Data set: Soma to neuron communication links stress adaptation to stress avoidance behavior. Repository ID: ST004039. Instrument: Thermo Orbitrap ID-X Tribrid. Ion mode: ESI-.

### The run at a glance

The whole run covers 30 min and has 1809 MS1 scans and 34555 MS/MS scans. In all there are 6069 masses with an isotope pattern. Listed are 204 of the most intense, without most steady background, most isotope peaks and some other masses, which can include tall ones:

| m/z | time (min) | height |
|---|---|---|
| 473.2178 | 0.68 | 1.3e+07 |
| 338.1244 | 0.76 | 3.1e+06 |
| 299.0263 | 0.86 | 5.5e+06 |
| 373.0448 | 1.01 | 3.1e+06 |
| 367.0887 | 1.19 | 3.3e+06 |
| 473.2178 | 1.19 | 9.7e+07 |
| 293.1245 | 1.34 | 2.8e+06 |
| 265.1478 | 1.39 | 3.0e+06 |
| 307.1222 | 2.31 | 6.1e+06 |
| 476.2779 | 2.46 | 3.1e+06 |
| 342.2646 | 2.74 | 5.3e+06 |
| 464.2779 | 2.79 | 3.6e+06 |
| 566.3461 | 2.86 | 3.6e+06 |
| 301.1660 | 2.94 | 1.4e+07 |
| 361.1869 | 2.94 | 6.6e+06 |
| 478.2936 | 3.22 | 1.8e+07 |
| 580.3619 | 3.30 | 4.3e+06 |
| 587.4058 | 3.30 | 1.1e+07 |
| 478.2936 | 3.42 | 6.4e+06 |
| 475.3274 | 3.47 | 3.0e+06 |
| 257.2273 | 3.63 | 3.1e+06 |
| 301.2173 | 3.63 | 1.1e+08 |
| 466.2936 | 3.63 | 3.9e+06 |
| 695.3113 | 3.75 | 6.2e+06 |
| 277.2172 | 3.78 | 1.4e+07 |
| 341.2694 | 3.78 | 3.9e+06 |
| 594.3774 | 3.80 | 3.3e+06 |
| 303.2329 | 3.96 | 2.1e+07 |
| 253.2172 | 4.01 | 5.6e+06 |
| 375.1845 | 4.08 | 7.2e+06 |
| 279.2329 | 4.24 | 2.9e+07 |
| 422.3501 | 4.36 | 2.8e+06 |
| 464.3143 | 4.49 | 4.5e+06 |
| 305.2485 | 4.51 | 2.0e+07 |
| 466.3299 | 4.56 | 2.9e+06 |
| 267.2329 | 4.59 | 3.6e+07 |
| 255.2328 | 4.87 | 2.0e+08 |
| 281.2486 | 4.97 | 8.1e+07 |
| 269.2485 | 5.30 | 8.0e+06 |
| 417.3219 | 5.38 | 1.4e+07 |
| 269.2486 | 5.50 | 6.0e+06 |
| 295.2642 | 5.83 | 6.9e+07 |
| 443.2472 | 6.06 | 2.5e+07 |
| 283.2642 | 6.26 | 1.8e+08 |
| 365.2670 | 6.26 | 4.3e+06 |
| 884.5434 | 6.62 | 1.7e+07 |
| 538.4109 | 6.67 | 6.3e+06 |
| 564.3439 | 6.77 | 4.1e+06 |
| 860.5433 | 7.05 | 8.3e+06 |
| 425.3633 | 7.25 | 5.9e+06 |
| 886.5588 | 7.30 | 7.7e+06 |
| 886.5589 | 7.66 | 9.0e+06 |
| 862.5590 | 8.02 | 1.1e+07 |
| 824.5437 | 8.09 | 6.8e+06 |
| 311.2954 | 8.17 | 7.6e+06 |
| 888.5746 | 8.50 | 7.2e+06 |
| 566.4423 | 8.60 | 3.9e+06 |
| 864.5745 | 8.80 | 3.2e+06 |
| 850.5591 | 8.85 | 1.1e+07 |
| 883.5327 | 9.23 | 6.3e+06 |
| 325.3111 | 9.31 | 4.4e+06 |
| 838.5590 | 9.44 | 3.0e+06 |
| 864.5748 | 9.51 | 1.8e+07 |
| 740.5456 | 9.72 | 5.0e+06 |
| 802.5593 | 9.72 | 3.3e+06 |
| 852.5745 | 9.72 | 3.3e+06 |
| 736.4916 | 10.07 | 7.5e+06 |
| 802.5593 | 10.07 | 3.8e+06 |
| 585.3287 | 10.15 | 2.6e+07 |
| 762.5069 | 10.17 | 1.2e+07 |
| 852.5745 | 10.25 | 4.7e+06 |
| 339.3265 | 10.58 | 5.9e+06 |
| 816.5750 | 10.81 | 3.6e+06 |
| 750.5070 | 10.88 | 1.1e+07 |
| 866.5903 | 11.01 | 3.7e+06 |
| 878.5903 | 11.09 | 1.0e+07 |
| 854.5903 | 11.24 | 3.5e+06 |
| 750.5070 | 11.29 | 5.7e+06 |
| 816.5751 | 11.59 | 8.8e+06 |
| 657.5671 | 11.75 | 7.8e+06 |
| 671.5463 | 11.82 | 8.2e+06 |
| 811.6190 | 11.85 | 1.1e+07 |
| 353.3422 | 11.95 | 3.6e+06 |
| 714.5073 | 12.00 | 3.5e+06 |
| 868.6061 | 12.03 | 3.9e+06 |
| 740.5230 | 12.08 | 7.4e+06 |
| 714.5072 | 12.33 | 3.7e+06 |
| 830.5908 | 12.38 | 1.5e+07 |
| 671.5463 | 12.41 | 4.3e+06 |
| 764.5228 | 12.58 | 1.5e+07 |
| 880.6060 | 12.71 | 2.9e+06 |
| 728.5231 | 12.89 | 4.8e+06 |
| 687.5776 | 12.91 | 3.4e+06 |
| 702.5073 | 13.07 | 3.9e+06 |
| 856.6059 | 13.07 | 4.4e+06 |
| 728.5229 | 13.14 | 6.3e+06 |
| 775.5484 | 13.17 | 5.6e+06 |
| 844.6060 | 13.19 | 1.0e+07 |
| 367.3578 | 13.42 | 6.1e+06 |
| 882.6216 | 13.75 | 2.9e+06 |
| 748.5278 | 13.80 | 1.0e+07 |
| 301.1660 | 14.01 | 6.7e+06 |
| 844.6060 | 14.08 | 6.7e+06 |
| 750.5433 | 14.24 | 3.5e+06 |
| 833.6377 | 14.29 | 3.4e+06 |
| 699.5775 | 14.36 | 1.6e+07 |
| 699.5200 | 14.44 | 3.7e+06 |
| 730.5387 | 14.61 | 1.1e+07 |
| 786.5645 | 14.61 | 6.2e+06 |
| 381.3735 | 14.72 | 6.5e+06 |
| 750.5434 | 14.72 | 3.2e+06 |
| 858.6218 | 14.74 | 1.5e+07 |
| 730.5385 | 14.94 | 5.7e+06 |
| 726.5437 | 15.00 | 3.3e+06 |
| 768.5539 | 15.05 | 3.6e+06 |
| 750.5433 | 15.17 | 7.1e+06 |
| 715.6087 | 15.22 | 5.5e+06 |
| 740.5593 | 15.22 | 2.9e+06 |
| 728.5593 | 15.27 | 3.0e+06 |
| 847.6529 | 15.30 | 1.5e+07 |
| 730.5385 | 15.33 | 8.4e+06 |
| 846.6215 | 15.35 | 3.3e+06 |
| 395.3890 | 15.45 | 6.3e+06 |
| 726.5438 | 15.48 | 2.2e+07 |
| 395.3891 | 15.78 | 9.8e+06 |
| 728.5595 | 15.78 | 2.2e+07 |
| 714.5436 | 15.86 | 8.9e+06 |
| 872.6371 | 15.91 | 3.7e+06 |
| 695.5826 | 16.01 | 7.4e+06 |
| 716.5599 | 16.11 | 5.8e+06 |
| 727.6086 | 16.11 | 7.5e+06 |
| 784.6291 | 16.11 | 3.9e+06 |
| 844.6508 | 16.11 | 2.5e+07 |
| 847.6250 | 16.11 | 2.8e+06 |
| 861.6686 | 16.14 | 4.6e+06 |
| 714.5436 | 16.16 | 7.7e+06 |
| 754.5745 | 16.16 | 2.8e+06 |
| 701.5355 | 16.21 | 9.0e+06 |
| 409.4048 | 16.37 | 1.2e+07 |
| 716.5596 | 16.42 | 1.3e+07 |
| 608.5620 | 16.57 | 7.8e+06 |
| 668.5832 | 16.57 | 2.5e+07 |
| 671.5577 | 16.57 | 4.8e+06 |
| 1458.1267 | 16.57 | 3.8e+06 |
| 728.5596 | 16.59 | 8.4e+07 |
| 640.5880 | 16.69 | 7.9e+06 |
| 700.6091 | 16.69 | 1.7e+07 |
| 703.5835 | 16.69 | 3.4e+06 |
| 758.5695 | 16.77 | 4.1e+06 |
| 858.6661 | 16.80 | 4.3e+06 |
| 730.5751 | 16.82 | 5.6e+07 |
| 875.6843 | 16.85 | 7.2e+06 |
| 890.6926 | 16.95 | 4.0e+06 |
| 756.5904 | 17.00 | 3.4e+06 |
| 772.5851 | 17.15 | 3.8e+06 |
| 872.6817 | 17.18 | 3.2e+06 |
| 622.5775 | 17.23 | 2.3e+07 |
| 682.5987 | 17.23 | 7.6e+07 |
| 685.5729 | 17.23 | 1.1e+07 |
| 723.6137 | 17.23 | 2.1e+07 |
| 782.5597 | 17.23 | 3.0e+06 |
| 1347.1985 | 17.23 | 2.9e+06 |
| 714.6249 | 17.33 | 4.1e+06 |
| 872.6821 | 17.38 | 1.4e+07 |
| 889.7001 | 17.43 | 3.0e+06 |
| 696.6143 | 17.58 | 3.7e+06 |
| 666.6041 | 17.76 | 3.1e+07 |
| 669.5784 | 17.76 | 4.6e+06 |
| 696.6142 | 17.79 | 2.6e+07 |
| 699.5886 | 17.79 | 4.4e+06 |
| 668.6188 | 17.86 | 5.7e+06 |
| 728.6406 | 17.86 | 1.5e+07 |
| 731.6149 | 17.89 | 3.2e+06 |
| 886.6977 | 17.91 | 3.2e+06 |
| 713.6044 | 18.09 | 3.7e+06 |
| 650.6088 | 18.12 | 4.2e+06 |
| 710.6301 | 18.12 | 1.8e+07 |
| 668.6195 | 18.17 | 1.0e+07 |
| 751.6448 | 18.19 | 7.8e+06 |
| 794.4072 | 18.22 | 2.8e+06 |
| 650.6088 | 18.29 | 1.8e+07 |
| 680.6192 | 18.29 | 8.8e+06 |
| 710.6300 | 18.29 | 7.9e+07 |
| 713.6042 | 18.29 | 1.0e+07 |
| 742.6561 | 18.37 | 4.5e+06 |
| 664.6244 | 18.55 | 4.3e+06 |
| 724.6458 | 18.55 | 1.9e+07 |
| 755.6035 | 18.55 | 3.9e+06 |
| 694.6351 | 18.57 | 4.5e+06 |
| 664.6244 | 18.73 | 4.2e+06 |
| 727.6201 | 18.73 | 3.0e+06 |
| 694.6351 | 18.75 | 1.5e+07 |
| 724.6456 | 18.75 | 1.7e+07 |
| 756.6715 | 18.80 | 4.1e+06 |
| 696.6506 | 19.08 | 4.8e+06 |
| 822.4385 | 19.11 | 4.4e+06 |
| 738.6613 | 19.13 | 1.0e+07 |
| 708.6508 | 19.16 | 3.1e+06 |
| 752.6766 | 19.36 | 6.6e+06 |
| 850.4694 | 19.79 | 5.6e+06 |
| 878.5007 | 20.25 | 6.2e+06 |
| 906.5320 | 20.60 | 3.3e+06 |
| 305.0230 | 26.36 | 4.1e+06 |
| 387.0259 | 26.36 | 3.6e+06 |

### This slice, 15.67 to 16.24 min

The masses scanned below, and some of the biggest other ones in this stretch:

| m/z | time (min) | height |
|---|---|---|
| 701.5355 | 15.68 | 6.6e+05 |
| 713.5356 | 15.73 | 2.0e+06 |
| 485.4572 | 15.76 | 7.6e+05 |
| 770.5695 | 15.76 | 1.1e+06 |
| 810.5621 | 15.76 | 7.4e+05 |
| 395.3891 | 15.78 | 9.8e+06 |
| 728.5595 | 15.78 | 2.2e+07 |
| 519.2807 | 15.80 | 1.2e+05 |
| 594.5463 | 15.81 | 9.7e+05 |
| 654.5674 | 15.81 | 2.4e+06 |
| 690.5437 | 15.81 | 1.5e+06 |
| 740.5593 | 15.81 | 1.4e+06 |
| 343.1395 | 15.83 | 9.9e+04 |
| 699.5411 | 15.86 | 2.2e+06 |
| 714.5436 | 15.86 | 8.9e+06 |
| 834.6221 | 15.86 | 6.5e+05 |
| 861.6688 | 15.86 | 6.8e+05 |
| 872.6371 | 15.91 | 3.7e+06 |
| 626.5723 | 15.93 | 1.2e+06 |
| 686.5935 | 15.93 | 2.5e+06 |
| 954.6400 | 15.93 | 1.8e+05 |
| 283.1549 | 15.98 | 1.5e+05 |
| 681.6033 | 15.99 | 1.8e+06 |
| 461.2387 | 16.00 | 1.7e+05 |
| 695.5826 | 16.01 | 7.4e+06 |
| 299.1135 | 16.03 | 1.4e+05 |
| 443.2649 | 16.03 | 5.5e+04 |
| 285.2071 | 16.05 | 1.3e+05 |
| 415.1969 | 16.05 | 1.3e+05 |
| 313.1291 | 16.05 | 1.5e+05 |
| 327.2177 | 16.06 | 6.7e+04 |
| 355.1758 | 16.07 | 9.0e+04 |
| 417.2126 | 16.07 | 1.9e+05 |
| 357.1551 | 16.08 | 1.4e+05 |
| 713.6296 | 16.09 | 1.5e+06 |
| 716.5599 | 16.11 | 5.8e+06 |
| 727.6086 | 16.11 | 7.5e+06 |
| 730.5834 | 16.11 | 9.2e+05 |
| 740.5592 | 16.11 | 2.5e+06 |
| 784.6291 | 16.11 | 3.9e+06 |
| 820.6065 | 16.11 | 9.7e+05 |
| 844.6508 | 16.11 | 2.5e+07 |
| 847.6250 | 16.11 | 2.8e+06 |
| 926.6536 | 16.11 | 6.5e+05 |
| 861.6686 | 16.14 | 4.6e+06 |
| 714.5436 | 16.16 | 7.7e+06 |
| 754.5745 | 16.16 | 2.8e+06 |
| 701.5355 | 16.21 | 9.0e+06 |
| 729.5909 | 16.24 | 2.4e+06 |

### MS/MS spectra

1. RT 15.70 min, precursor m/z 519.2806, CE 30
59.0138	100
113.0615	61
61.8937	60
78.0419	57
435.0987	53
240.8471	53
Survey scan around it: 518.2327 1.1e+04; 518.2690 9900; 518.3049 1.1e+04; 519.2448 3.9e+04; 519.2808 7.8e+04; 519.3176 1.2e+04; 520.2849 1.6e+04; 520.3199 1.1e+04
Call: Ion formula probably C25H43O11-. This ion alone may not settle the call. Some main peaks are unassigned, so the spectrum may be mixed.

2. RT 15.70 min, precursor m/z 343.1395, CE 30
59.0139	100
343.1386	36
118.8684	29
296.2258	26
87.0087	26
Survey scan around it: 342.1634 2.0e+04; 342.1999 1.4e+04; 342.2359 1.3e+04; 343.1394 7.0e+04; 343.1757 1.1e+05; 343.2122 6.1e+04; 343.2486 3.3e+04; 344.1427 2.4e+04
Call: Ion formula probably C16H23O8-. The spectrum may be mixed.
Fragment ions: 59.0139 C2H3O2-; 87.0087 C3H3O3-; 343.1386 C16H23O8- (precursor)

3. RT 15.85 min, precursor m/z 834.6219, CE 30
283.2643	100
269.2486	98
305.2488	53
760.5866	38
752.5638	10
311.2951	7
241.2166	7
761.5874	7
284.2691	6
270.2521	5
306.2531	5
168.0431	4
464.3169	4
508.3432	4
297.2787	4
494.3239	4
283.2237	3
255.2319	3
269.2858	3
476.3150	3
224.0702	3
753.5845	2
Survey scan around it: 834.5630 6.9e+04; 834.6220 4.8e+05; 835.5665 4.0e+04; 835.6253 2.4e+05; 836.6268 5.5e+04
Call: PC 17:0_18:0, C43H86NO8P, [M+CH3COO]-; phosphatidylcholine by its class-specific fragments.
Fragment ions: 168.0431 C4H11NO4P-; 241.2166 C15H29O2-; 269.2486 C17H33O2-; 283.2643 C18H35O2-; 305.2488 C20H33O2-; 311.2951 C20H39O2-; 760.5866 C42H83NO8P- (loss of C3H6O2)

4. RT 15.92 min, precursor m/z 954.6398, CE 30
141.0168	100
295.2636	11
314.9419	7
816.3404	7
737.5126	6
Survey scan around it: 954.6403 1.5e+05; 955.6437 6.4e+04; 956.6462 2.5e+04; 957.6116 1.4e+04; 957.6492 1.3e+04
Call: Ion formula probably C50H94NNaO12P-. This ion alone may not settle the call.
Fragment ions: 141.0168 C4H6NaO4-; 295.2636 C19H35O2-; 737.5126 C42H74O8P-

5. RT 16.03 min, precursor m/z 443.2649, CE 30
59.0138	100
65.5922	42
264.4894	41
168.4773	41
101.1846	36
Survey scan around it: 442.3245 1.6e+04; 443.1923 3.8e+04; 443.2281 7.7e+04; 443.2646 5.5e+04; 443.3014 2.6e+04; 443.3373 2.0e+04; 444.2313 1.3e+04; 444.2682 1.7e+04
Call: Ion formula probably C23H39O8-. This ion alone may not settle the call. Some main peaks are unassigned, so the spectrum may be mixed. The spectrum may be mixed.

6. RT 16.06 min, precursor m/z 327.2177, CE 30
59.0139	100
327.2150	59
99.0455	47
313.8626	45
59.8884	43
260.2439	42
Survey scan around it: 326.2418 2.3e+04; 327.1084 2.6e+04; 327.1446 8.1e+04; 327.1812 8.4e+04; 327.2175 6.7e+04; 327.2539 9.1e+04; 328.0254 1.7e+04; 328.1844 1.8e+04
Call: Ion formula probably C18H31O5-. This ion alone may not settle the call. The spectrum may be mixed.
Fragment ions: 59.0139 C2H3O2-; 99.0455 C5H7O2-; 327.2150 C18H31O5- (precursor)

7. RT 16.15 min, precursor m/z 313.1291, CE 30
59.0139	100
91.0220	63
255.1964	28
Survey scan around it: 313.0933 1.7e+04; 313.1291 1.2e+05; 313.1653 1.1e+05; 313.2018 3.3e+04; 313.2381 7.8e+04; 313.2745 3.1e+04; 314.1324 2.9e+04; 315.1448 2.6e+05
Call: Ion formula C15H21O7-; adduct and structure open. This ion alone may not settle the call.
Fragment ions: 59.0139 C2H3O2-

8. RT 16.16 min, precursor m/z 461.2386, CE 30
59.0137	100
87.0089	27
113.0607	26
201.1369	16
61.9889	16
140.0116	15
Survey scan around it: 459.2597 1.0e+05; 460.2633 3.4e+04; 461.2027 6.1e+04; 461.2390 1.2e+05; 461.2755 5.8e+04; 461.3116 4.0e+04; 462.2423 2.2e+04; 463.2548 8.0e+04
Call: Ion formula probably C22H37O10-. The spectrum may be mixed.
Fragment ions: 59.0137 C2H3O2-; 87.0089 C3H3O3-; 113.0607 C6H9O2-; 140.0116 C6H4O4-•

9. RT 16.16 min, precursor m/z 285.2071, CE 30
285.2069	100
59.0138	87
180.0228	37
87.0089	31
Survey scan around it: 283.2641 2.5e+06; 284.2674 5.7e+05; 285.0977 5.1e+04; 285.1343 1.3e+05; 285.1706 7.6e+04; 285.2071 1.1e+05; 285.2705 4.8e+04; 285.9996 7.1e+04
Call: Ion formula C16H29O4-; adduct and structure open.
Fragment ions: 59.0138 C2H3O2-; 87.0089 C3H3O3-; 285.2069 C16H29O4- (precursor)

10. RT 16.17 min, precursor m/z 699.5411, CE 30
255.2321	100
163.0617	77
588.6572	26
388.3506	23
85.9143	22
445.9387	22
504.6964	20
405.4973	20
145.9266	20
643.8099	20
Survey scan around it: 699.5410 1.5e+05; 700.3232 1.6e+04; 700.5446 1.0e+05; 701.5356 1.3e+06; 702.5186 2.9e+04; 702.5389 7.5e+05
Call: Ion formula probably C40H75O9-. This scan alone may not settle the call.
Fragment ions: 163.0617 C6H11O5-; 255.2321 C16H31O2-

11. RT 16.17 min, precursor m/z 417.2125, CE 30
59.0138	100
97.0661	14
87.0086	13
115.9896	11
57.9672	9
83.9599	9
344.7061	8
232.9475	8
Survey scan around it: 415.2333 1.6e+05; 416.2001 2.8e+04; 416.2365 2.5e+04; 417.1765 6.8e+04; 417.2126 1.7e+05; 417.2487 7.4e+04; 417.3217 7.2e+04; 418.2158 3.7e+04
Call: Ion formula C20H33O9-; adduct and structure open.
Fragment ions: 59.0138 C2H3O2-; 87.0086 C3H3O3-; 97.0661 C6H9O-

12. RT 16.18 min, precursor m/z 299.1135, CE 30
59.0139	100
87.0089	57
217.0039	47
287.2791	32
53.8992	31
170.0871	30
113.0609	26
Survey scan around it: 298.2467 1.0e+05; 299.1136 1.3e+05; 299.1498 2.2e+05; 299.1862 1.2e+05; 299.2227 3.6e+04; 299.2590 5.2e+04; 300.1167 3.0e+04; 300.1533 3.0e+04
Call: Ion formula probably C14H19O7-. This scan alone may not settle the call. The spectrum may be mixed.
Fragment ions: 59.0139 C2H3O2-; 87.0089 C3H3O3-; 113.0609 C6H9O2-

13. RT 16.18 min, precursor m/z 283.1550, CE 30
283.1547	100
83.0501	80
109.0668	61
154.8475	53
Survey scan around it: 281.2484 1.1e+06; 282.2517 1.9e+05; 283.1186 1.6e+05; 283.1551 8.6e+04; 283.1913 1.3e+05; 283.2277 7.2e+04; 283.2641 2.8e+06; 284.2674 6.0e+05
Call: Ion formula probably C15H23O5-. The spectrum may be mixed.
Fragment ions: 83.0501 C5H7O-; 109.0668 C7H9O-; 283.1547 C15H23O5- (precursor)

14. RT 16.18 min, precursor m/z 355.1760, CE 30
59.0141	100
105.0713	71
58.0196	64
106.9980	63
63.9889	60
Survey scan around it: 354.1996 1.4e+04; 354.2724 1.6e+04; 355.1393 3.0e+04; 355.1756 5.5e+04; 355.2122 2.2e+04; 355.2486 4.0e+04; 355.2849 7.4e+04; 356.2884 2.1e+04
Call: Ion formula probably C18H27O7-. The spectrum may be mixed.
Fragment ions: 59.0141 C2H3O2-; 105.0713 C8H9-; 106.9980 C2H3O5-

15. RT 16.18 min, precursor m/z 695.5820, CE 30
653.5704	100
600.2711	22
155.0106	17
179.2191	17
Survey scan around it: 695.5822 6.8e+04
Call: Ion formula probably C42H79O7-.

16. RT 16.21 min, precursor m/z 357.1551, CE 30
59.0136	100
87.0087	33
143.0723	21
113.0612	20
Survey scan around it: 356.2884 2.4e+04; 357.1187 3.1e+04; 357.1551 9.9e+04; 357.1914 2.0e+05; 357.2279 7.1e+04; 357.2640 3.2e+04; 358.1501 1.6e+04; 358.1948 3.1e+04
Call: Ion formula C17H25O8-; adduct and structure open.
Fragment ions: 59.0136 C2H3O2-; 87.0087 C3H3O3-; 113.0612 C6H9O2-; 143.0723 C7H11O3-

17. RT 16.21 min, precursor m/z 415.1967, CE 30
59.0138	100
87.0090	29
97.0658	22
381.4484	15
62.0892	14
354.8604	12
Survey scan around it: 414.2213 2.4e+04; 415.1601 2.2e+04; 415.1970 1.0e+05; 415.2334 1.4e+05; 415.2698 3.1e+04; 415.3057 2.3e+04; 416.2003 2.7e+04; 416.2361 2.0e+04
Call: Ion formula probably C20H31O9-. The spectrum may be mixed.
Fragment ions: 59.0138 C2H3O2-; 87.0090 C3H3O3-; 97.0658 C6H9O-

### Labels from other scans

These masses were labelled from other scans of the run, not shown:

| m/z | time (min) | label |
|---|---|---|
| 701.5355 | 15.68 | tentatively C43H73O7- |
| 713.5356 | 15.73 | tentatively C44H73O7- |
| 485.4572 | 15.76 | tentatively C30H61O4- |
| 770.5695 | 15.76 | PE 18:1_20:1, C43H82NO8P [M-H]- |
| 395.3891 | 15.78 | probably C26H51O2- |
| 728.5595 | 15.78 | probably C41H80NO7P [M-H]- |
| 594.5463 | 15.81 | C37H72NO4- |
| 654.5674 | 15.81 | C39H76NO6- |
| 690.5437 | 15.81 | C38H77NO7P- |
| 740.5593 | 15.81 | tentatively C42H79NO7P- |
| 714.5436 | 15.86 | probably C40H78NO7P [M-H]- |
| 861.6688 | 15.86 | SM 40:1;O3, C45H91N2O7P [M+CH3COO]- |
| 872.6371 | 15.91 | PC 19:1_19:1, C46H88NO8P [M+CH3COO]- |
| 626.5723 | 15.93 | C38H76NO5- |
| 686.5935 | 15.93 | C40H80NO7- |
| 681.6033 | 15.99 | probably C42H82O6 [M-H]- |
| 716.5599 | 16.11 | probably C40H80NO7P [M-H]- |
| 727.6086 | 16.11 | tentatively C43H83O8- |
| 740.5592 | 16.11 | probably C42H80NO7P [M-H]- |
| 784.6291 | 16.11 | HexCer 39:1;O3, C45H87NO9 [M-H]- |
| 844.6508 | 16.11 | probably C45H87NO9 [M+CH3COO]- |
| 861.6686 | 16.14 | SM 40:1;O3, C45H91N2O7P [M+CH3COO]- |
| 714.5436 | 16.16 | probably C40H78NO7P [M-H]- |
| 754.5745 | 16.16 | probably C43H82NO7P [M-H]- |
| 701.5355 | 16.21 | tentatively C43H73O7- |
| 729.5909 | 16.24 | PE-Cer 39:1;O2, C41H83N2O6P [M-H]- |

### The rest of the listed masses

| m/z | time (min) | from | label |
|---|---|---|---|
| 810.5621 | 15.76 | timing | probably [M-H+CH3COONa]- of the molecule that gives 728.5595 (C41H80NO7P) |
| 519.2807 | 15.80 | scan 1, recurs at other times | tentatively C25H43O11- (the spectrum may be mixed) (perhaps background, or a peak's tail) |
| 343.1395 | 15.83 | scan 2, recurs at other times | tentatively C16H23O8- (the spectrum may be mixed) (perhaps background, or a peak's tail) |
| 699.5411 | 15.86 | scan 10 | tentatively C40H75O9- |
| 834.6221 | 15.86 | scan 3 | PC 17:0_18:0, C43H86NO8P [M+CH3COO]- |
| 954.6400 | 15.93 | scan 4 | tentatively C50H94NNaO12P- |
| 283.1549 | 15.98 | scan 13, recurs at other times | tentatively C15H23O5- (the spectrum may be mixed) (perhaps background, or a peak's tail) |
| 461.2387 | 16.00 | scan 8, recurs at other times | tentatively C22H37O10- (the spectrum may be mixed) (perhaps background, or a peak's tail) |
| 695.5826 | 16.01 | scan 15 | tentatively C42H79O7- |
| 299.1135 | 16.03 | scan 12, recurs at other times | tentatively C14H19O7- (the spectrum may be mixed) (perhaps background, or a peak's tail) |
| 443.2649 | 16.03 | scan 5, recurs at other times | tentatively C23H39O8- (the spectrum may be mixed) (perhaps background, or a peak's tail) |
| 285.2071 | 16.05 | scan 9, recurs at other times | C16H29O4- (perhaps background, or a peak's tail) |
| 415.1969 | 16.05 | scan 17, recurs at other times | tentatively C20H31O9- (the spectrum may be mixed) (perhaps background, or a peak's tail) |
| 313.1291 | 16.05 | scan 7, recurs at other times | probably C15H21O7- (perhaps background, or a peak's tail) |
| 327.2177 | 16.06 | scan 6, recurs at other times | tentatively C18H31O5- (the spectrum may be mixed) (perhaps background, or a peak's tail) |
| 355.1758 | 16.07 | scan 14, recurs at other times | tentatively C18H27O7- (the spectrum may be mixed) (perhaps background, or a peak's tail) |
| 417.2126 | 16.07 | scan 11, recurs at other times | C20H33O9- (perhaps background, or a peak's tail) |
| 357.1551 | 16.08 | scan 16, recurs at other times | C17H25O8- (perhaps background, or a peak's tail) |
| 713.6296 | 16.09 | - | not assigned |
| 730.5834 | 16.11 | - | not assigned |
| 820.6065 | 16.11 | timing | probably [M+Cl]- of the molecule that gives 784.6291 (HexCer 39:1;O3) |
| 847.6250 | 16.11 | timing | probably [M+NO3]- of the molecule that gives 784.6291 (HexCer 39:1;O3) |
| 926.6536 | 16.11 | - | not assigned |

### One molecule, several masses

- At 15.78 min, 2 masses probably come from one molecule, C41H80NO7P: 728.5595 [M-H]- and 810.5621 [M-H+CH3COONa]-.
- At 16.11 min, 3 masses probably come from one molecule, HexCer 39:1;O3 (C45H87NO9): 784.6291 [M-H]-, 820.6065 [M+Cl]- and 847.6250 [M+NO3]-.